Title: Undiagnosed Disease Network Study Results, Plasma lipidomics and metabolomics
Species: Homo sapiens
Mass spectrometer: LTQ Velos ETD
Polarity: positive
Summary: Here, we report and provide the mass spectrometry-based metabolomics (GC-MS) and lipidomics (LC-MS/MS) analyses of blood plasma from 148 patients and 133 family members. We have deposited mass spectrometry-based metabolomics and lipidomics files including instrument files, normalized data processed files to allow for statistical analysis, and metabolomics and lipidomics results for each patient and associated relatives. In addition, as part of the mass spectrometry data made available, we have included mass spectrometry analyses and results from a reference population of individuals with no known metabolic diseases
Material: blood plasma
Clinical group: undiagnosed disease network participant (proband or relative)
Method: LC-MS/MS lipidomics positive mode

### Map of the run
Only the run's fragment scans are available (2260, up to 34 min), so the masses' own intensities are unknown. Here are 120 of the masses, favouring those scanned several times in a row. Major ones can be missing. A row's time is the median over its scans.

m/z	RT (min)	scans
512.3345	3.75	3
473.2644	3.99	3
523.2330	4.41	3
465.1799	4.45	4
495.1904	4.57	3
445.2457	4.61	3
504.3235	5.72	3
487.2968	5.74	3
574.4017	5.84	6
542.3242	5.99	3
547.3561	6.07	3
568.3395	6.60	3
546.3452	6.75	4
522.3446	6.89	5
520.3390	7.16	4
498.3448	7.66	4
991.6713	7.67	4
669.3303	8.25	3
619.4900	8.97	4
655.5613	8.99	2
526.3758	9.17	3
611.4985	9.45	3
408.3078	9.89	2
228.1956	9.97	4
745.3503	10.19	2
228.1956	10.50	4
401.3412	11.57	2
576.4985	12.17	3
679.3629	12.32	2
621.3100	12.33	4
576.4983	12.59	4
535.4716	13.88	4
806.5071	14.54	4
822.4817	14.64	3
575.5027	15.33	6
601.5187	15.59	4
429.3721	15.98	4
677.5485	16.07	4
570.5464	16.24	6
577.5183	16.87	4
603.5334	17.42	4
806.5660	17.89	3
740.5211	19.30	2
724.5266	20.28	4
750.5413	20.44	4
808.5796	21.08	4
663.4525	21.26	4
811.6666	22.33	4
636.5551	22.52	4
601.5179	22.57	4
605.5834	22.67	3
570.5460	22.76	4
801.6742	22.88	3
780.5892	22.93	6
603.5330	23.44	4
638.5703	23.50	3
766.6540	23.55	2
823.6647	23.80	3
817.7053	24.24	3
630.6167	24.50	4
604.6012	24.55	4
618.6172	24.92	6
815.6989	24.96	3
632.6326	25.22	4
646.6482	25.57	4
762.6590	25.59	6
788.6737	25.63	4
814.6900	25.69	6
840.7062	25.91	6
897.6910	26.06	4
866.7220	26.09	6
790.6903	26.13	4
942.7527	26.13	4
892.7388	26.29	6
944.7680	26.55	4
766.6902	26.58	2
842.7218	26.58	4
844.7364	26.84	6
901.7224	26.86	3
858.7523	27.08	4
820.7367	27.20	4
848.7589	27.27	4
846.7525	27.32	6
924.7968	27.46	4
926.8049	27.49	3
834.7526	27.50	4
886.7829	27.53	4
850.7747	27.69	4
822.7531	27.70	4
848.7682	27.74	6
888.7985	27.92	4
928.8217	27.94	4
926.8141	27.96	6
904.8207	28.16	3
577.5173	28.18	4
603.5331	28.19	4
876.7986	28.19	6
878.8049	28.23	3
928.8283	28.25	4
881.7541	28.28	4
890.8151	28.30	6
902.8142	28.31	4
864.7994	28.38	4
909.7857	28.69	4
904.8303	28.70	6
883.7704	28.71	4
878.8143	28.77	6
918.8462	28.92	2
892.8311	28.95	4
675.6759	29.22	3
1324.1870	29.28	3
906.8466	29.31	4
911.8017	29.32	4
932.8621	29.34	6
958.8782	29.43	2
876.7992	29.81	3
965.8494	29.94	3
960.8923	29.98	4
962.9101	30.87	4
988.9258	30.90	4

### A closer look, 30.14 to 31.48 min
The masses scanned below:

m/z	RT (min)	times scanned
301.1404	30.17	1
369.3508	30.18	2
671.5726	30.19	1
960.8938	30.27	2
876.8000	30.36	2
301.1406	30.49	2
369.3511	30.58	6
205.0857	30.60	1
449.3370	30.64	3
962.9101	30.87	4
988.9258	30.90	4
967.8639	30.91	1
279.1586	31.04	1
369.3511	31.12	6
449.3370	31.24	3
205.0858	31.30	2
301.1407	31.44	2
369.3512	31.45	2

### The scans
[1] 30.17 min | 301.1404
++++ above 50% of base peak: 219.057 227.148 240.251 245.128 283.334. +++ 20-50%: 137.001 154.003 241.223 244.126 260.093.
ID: Ion formula probably C16H22NaO4+. This scan alone may not settle the call.

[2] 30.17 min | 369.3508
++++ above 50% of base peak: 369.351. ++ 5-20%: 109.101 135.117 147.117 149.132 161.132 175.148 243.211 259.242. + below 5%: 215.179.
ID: The ion is C27H45+. Likely class: Steroids and steroid derivatives.
Peak formulas, by exact mass: m/z 369.351 C27H45+ precursor | m/z 259.242 C19H31+ | m/z 243.211 C18H27+ | m/z 215.179 C16H23+ | m/z 175.148 C13H19+ | m/z 161.132 C12H17+ | m/z 149.132 C11H17+ | m/z 147.117 C11H15+ | m/z 135.117 C10H15+ | m/z 109.101 C8H13+

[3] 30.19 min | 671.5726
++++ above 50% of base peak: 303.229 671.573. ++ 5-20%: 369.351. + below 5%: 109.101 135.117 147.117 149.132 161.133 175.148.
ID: A weak lead: CE 18:2, C45H76O2, [M+Na]+.
Peak formulas, by exact mass: m/z 671.573 C45H76NaO2+ precursor | m/z 369.351 C27H45+ | m/z 303.229 C18H32NaO2+ | m/z 161.133 C12H17+ | m/z 147.117 C11H15+

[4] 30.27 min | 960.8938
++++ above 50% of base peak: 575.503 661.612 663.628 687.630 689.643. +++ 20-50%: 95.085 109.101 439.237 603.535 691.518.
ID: The ion is C61H118NO6+. Likely class: Glycerolipids.
Peak formulas, by exact mass: m/z 689.643 C45H85O4+ | m/z 687.630 C45H83O4+ | m/z 663.628 C43H83O4+ | m/z 661.612 C43H81O4+ | m/z 603.535 C39H71O4+ | m/z 575.503 C37H67O4+ | m/z 109.101 C8H13+ | m/z 95.085 C7H11+

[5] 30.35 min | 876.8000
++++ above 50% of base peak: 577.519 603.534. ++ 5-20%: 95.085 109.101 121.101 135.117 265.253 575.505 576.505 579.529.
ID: Level 3: TG 52:2 | C55H102O6 | [M+NH4]+.
Peak formulas, by exact mass: m/z 603.534 C39H71O4+ | m/z 577.519 C37H69O4+ | m/z 575.505 C37H67O4+ | m/z 265.253 C18H33O+ | m/z 135.117 C10H15+ | m/z 121.101 C9H13+ | m/z 109.101 C8H13+ | m/z 95.085 C7H11+

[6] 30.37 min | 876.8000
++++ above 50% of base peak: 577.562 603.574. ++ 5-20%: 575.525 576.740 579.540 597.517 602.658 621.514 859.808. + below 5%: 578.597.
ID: The ion is C55H106NO6+. This scan alone may not settle the call.

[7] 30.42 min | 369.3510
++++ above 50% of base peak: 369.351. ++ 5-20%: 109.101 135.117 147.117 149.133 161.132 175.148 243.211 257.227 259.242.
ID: The ion is C27H45+. Likely class: Steroids and steroid derivatives.
Peak formulas, by exact mass: m/z 369.351 C27H45+ precursor | m/z 259.242 C19H31+ | m/z 257.227 C19H29+ | m/z 243.211 C18H27+ | m/z 175.148 C13H19+ | m/z 161.132 C12H17+ | m/z 149.133 C11H17+ | m/z 147.117 C11H15+ | m/z 135.117 C10H15+ | m/z 109.101 C8H13+

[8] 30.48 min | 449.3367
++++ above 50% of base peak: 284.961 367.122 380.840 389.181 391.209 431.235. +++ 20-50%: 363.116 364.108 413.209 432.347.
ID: Ion formula probably C26H45N2O4+. This scan alone may not settle the call. Much of the strong signal is not assigned to this ion.

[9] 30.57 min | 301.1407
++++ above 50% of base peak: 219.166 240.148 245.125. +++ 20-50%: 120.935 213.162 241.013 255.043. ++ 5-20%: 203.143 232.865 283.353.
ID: Ion formula probably C16H22NaO4+. This scan alone may not settle the call.

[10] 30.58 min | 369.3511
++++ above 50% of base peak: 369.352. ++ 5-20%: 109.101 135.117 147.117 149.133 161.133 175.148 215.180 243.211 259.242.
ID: The ion is C27H45+. Likely class: Steroids and steroid derivatives.
Peak formulas, by exact mass: m/z 369.352 C27H45+ precursor | m/z 259.242 C19H31+ | m/z 243.211 C18H27+ | m/z 215.180 C16H23+ | m/z 175.148 C13H19+ | m/z 161.133 C12H17+ | m/z 149.133 C11H17+ | m/z 147.117 C11H15+ | m/z 135.117 C10H15+ | m/z 109.101 C8H13+

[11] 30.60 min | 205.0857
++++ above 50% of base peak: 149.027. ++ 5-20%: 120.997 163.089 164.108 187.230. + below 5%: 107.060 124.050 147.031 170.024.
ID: Ion formula probably C12H13O3+. Much of the strong signal is not assigned to this ion.

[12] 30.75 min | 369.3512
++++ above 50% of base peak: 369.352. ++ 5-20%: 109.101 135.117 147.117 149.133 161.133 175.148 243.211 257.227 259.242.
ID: The ion is C27H45+. Likely class: Steroids and steroid derivatives.
Peak formulas, by exact mass: m/z 369.352 C27H45+ precursor | m/z 259.242 C19H31+ | m/z 257.227 C19H29+ | m/z 243.211 C18H27+ | m/z 175.148 C13H19+ | m/z 161.133 C12H17+ | m/z 149.133 C11H17+ | m/z 147.117 C11H15+ | m/z 135.117 C10H15+ | m/z 109.101 C8H13+

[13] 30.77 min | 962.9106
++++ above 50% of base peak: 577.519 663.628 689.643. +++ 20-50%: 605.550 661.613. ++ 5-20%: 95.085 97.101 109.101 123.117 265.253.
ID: Level 3: TG 58:1 | C61H116O6 | [M+NH4]+.
Peak formulas, by exact mass: m/z 689.643 C45H85O4+ | m/z 663.628 C43H83O4+ | m/z 661.613 C43H81O4+ | m/z 605.550 C39H73O4+ | m/z 577.519 C37H69O4+ | m/z 265.253 C18H33O+ | m/z 123.117 C9H15+ | m/z 109.101 C8H13+ | m/z 97.101 C7H13+ | m/z 95.085 C7H11+

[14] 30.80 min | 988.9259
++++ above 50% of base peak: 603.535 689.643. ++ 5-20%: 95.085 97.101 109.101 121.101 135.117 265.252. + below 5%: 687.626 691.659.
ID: Lipid: TG 60:2 (C63H118O6, [M+NH4]+).
Peak formulas, by exact mass: m/z 689.643 C45H85O4+ | m/z 603.535 C39H71O4+ | m/z 265.252 C18H33O+ | m/z 135.117 C10H15+ | m/z 121.101 C9H13+ | m/z 109.101 C8H13+ | m/z 97.101 C7H13+ | m/z 95.085 C7H11+

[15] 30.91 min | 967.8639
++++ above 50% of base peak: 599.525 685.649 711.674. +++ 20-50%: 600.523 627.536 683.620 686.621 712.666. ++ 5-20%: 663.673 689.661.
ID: Elutes with scan 13, and together they fit one molecule, C61H116O6, as [M+NH4]+ there and [M+Na]+ here. Without that clue: Ion formula probably C63H115O6+. This scan alone may not settle the call.
Peak formulas, by exact mass: m/z 689.661 C49H85O+ | m/z 686.621 C45H82O4+• | m/z 685.649 C46H85O3+ | m/z 683.620 C42H83O6+ | m/z 627.536 C41H71O4+ | m/z 599.525 C36H71O6+

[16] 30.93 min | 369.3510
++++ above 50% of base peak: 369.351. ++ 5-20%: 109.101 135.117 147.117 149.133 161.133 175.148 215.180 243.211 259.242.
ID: The ion is C27H45+. Likely class: Steroids and steroid derivatives.
Peak formulas, by exact mass: m/z 369.351 C27H45+ precursor | m/z 259.242 C19H31+ | m/z 243.211 C18H27+ | m/z 215.180 C16H23+ | m/z 175.148 C13H19+ | m/z 161.133 C12H17+ | m/z 149.133 C11H17+ | m/z 147.117 C11H15+ | m/z 135.117 C10H15+ | m/z 109.101 C8H13+

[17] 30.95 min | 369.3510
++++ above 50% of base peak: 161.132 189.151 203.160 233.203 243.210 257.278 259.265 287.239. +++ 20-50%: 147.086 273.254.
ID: Ion formula probably C27H45+. Much of the strong signal is not assigned to this ion.

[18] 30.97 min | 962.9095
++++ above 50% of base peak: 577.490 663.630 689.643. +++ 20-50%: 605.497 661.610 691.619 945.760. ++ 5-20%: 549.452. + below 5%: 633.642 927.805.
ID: Ion formula probably C61H120NO6+.
Peak formulas, by exact mass: m/z 689.643 C45H85O4+ | m/z 663.630 C43H83O4+ | m/z 661.610 C43H81O4+

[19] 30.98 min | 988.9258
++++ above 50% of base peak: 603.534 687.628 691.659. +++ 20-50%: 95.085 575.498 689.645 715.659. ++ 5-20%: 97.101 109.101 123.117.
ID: triacylglycerol; TG 60:2; C63H118O6; [M+NH4]+.
Peak formulas, by exact mass: m/z 715.659 C47H87O4+ | m/z 691.659 C45H87O4+ | m/z 689.645 C45H85O4+ | m/z 687.628 C45H83O4+ | m/z 603.534 C39H71O4+ | m/z 123.117 C9H15+ | m/z 109.101 C8H13+ | m/z 97.101 C7H13+ | m/z 95.085 C7H11+

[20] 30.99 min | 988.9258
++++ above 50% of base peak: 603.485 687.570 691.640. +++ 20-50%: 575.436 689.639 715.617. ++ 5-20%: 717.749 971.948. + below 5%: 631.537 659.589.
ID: Ion formula probably C63H122NO6+. Much of the strong signal is not assigned to this ion.

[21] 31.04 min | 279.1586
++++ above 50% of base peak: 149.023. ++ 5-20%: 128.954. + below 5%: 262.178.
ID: C16H23O4+; most likely C16H22O4 as [M+H]+. No structure assigned. Likely class: Benzene and substituted derivatives.
Peak formulas, by exact mass: m/z 149.023 C8H5O3+

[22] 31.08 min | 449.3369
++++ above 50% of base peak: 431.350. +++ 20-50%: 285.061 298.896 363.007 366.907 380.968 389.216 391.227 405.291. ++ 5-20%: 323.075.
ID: Ion formula probably C26H45N2O4+. This scan alone may not settle the call. Much of the strong signal is not assigned to this ion.

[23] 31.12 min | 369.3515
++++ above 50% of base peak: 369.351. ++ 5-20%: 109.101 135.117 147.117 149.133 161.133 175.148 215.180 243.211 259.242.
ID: The ion is C27H45+. Likely class: Steroids and steroid derivatives.
Peak formulas, by exact mass: m/z 369.351 C27H45+ precursor | m/z 259.242 C19H31+ | m/z 243.211 C18H27+ | m/z 215.180 C16H23+ | m/z 175.148 C13H19+ | m/z 161.133 C12H17+ | m/z 149.133 C11H17+ | m/z 147.117 C11H15+ | m/z 135.117 C10H15+ | m/z 109.101 C8H13+

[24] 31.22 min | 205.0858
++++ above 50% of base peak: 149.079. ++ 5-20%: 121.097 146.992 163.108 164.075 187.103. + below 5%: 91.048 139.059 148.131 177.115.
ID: Ion formula probably C12H13O3+. This scan alone may not settle the call. Much of the strong signal is not assigned to this ion.

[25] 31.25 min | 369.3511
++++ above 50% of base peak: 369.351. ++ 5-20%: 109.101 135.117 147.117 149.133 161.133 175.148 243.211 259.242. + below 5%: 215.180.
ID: The ion is C27H45+. Likely class: Steroids and steroid derivatives.
Peak formulas, by exact mass: m/z 369.351 C27H45+ precursor | m/z 259.242 C19H31+ | m/z 243.211 C18H27+ | m/z 215.180 C16H23+ | m/z 175.148 C13H19+ | m/z 161.133 C12H17+ | m/z 149.133 C11H17+ | m/z 147.117 C11H15+ | m/z 135.117 C10H15+ | m/z 109.101 C8H13+

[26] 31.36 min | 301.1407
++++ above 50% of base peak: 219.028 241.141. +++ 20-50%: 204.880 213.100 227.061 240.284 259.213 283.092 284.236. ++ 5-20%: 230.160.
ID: Ion formula probably C16H22NaO4+. This scan alone may not settle the call.

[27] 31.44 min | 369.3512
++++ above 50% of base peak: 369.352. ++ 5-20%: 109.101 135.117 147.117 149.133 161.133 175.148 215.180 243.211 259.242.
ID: The ion is C27H45+. Likely class: Steroids and steroid derivatives.
Peak formulas, by exact mass: m/z 369.352 C27H45+ precursor | m/z 259.242 C19H31+ | m/z 243.211 C18H27+ | m/z 215.180 C16H23+ | m/z 175.148 C13H19+ | m/z 161.133 C12H17+ | m/z 149.133 C11H17+ | m/z 147.117 C11H15+ | m/z 135.117 C10H15+ | m/z 109.101 C8H13+

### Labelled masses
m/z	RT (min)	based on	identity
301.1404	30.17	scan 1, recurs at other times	tentatively C16H22NaO4+ (perhaps background, or a peak's tail)
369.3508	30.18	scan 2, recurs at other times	C27H45+ (perhaps background, or a peak's tail)
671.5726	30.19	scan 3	tentatively CE 18:2, C45H76O2 [M+Na]+
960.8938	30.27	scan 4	C61H118NO6+
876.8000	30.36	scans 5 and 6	TG 52:2, C55H102O6 [M+NH4]+
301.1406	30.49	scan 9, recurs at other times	tentatively C16H22NaO4+ (perhaps background, or a peak's tail)
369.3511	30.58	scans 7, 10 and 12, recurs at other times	C27H45+ (perhaps background, or a peak's tail)
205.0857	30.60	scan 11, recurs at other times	tentatively C12H13O3+ (the spectrum may be mixed) (perhaps background, or a peak's tail)
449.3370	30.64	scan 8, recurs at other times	tentatively C26H45N2O4+ (the spectrum may be mixed) (perhaps background, or a peak's tail)
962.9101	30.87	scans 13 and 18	TG 58:1, C61H116O6 [M+NH4]+
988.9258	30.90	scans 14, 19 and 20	TG 60:2, C63H118O6 [M+NH4]+
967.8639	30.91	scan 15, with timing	tentatively C63H115O6+, though it may just be [M+Na]+ of the molecule that gives 962.9101 (TG 58:1)
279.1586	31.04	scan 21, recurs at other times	probably C16H22O4 [M+H]+ (perhaps background, or a peak's tail)
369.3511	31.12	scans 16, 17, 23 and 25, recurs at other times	C27H45+ (perhaps background, or a peak's tail)
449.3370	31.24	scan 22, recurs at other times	tentatively C26H45N2O4+ (the spectrum may be mixed) (perhaps background, or a peak's tail)
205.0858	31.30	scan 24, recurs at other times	tentatively C12H13O3+ (the spectrum may be mixed) (perhaps background, or a peak's tail)
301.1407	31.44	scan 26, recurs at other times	tentatively C16H22NaO4+ (perhaps background, or a peak's tail)
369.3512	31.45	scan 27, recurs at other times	C27H45+ (perhaps background, or a peak's tail)